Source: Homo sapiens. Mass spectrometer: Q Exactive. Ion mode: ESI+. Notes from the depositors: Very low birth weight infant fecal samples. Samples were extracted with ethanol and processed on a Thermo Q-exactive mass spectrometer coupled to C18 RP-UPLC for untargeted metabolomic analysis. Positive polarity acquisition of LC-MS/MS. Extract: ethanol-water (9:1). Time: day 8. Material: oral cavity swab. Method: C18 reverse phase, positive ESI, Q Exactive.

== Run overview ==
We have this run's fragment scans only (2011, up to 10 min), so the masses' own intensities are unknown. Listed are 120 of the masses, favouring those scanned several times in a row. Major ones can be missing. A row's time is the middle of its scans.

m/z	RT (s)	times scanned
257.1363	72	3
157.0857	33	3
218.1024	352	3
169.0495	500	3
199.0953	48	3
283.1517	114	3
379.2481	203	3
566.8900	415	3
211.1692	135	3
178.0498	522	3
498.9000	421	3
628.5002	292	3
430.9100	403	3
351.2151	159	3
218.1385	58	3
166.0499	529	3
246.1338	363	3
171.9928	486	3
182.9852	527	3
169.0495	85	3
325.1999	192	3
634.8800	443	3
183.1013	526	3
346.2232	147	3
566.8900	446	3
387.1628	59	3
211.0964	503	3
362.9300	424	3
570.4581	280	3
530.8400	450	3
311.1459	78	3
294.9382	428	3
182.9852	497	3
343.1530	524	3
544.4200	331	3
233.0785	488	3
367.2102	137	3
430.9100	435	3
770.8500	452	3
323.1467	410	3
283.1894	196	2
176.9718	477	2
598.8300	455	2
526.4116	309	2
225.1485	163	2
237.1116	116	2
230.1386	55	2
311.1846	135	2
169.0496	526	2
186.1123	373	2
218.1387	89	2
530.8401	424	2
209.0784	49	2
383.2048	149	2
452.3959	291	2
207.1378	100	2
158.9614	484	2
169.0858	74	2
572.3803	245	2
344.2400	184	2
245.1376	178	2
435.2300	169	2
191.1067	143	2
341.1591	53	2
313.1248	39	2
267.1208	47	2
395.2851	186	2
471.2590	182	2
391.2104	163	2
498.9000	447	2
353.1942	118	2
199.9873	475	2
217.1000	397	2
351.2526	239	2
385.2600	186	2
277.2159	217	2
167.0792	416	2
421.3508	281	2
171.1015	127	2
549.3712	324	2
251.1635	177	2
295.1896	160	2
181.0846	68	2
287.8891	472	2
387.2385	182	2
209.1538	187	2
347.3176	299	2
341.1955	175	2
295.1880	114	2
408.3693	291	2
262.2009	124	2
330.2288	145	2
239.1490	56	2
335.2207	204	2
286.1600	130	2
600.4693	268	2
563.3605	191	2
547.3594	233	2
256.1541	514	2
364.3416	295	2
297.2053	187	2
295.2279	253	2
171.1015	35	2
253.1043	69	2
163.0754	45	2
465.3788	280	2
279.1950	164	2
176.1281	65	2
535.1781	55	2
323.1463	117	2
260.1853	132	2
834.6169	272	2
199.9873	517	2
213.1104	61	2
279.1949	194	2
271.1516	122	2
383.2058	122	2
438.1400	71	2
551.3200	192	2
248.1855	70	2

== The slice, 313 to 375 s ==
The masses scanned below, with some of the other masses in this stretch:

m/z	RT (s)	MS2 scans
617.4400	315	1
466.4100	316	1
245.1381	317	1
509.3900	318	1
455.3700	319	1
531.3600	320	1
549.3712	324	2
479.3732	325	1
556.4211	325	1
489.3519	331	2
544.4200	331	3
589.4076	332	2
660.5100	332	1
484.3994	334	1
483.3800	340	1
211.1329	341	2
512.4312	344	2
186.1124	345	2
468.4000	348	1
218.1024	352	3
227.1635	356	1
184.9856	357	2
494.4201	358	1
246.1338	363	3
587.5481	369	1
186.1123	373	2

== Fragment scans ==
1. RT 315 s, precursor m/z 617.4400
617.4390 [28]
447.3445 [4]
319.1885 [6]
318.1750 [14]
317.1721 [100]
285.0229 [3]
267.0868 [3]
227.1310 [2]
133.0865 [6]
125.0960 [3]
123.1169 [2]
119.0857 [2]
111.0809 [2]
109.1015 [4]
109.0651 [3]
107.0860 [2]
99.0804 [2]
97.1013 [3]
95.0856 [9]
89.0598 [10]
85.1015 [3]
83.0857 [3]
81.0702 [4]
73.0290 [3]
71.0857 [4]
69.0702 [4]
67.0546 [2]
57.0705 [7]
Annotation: Fragments with one fitting formula: 95.0856 C7H11+, 89.0598 C4H9O2+, 57.0705 C4H9+.

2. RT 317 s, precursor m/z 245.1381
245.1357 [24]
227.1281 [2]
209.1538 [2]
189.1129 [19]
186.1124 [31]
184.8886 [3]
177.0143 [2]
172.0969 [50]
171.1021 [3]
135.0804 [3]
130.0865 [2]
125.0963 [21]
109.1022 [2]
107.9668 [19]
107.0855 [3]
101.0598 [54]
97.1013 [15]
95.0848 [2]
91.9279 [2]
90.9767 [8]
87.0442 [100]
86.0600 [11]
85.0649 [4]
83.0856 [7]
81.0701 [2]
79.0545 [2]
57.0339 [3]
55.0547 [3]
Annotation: Best ion formula, uncertain: C12H21O5+. Possibly formed in the source.
Assigned peaks: 245.1357 precursor; 189.1129 C9H17O4+ loss of C3H4O; 101.0598 C5H9O2+ loss of C7H12O3; 97.1013 C7H13+ loss of C5H8O5; 87.0442 C4H7O2+ loss of C8H14O3; 83.0856 C6H11+ loss of C6H10O5

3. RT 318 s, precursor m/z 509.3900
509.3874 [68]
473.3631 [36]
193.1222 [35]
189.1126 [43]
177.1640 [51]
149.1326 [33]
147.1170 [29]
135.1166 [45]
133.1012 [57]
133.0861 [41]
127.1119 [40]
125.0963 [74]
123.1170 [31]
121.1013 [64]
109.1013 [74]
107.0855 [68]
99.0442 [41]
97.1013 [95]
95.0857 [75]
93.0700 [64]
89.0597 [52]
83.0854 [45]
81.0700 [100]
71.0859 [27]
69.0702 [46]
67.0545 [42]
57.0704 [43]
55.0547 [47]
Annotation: Fragments with one fitting formula: 149.1326 C11H17+, 147.1170 C11H15+, 135.1166 C10H15+, 127.1119 C8H15O+, 123.1170 C9H15+, 109.1013 C8H13+, 107.0855 C8H11+, 99.0442 C5H7O2+, 97.1013 C7H13+, 95.0857 C7H11+, 93.0700 C7H9+, 89.0597 C4H9O2+, 83.0854 C6H11+, 81.0700 C6H9+, 71.0859 C5H11+, 69.0702 C5H9+, 67.0545 C5H7+, 57.0704 C4H9+, 55.0547 C4H7+. Possible markers: 89.0597 (polyethylene glycol unit).

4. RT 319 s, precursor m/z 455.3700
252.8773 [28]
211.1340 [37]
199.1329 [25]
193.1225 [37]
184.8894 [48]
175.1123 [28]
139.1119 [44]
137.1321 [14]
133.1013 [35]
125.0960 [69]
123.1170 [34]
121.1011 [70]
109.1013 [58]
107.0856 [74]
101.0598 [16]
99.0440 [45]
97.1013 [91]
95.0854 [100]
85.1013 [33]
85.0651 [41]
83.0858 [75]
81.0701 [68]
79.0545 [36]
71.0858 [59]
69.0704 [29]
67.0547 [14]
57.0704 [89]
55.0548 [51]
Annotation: Fragments with one fitting formula: 139.1119 C9H15O+, 137.1321 C10H17+, 123.1170 C9H15+, 109.1013 C8H13+, 107.0856 C8H11+, 101.0598 C5H9O2+, 97.1013 C7H13+, 95.0854 C7H11+, 85.1013 C6H13+, 85.0651 C5H9O+, 83.0858 C6H11+, 81.0701 C6H9+, 79.0545 C6H7+, 71.0858 C5H11+, 69.0704 C5H9+, 67.0547 C5H7+, 57.0704 C4H9+, 55.0548 C4H7+.

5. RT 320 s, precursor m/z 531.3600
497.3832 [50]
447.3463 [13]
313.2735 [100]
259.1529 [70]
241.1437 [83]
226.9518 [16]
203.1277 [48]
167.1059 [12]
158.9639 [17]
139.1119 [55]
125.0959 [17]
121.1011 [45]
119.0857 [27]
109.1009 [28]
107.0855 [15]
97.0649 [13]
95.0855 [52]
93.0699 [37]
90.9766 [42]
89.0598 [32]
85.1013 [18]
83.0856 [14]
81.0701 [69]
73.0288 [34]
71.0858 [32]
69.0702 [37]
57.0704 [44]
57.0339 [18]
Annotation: Fragments with one fitting formula: 139.1119 C9H15O+, 119.0857 C9H11+, 109.1009 C8H13+, 107.0855 C8H11+, 95.0855 C7H11+, 93.0699 C7H9+, 89.0598 C4H9O2+, 85.1013 C6H13+, 83.0856 C6H11+, 81.0701 C6H9+, 73.0288 C3H5O2+, 71.0858 C5H11+, 69.0702 C5H9+, 57.0704 C4H9+, 57.0339 C3H5O+. Possible markers: 89.0598 (polyethylene glycol unit).

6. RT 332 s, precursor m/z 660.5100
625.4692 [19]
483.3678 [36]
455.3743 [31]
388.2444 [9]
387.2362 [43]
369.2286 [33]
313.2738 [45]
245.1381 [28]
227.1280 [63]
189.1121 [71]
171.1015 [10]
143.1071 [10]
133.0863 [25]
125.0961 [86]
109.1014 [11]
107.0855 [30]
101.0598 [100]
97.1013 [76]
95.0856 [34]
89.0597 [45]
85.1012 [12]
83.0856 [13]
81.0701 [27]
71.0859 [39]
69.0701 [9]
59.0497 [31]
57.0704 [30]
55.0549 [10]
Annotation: Fragments with one fitting formula: 143.1071 C8H15O2+, 109.1014 C8H13+, 107.0855 C8H11+, 97.1013 C7H13+, 95.0856 C7H11+, 89.0597 C4H9O2+, 85.1012 C6H13+, 83.0856 C6H11+, 81.0701 C6H9+, 71.0859 C5H11+, 69.0701 C5H9+, 59.0497 C3H7O+, 57.0704 C4H9+, 55.0549 C4H7+. Possible markers: 89.0597 (polyethylene glycol unit).

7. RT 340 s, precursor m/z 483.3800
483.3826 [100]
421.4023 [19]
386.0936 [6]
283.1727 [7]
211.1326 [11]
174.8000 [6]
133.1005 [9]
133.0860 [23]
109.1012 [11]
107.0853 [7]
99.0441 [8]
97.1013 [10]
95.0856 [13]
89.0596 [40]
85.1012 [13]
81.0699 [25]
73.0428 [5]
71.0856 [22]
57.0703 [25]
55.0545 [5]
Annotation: C30H52NaO3+; most likely C30H52O3 as [M+Na]+. No structure assigned. A better scan would help confirm this.
Assigned peaks: 483.3826 precursor; 211.1326 C12H19O3+; 109.1012 C8H13+; 107.0853 C8H11+; 99.0441 C5H7O2+; 97.1013 C7H13+; 95.0856 C7H11+; 85.1012 C6H13+; 81.0699 C6H9+; 71.0856 C5H11+; 57.0703 C4H9+; 55.0545 C4H7+

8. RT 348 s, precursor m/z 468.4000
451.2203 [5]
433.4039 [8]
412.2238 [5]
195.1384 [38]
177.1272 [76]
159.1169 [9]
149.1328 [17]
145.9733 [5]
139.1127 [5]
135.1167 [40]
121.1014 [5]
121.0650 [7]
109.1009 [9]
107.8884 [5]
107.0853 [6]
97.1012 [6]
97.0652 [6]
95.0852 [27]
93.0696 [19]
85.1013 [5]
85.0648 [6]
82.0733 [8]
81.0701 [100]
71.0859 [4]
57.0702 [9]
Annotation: Fragments with one fitting formula: 159.1169 C12H15+, 149.1328 C11H17+, 135.1167 C10H15+, 121.0650 C8H9O+, 109.1009 C8H13+, 107.0853 C8H11+, 97.1012 C7H13+, 97.0652 C6H9O+, 95.0852 C7H11+, 93.0696 C7H9+, 85.1013 C6H13+, 81.0701 C6H9+, 57.0702 C4H9+.

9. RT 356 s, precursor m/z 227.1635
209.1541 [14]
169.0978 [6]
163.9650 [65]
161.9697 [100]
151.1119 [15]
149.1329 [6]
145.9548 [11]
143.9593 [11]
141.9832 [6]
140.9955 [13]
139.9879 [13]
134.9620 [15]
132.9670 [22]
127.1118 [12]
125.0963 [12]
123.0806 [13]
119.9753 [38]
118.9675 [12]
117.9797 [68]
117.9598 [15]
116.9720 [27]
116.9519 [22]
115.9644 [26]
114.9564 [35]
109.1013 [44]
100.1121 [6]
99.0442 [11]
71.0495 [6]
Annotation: Best ion formula, uncertain: C13H23O3+. The call may need more than this one scan. Much of the strong signal is not assigned to this ion.

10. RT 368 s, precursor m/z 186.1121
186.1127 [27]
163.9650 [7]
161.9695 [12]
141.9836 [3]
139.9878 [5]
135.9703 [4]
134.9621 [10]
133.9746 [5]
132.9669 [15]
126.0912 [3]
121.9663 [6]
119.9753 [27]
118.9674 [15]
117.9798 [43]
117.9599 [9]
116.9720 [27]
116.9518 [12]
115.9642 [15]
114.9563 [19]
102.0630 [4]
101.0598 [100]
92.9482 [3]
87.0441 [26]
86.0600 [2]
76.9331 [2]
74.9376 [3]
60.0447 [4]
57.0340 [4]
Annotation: Best ion formula, uncertain: C9H16NO3+. Much of the strong signal is not assigned to this ion.

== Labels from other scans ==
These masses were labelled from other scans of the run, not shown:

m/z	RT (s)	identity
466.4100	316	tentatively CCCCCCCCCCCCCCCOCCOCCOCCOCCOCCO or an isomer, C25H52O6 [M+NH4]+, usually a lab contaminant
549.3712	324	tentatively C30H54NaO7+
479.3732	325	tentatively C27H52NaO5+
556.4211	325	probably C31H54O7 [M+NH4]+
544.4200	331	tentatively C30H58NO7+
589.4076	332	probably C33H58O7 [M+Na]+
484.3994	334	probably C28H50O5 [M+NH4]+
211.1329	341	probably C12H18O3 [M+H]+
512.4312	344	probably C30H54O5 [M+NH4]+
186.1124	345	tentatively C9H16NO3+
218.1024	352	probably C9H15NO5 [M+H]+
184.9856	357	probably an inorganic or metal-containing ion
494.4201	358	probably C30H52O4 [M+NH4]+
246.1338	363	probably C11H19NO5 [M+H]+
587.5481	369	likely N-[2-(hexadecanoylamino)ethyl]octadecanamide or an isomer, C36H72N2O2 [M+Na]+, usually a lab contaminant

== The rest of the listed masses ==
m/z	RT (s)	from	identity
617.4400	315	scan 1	no label
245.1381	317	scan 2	tentatively C12H21O5+
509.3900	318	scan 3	no label
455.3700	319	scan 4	no label
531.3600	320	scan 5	no label
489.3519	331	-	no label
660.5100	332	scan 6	no label
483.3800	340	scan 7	probably C30H52O3 [M+Na]+
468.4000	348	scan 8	no label
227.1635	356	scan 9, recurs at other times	tentatively C13H23O3+ (the spectrum may be mixed) (perhaps background, or a peak's tail)
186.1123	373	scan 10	tentatively C9H16NO3+ (the spectrum may be mixed)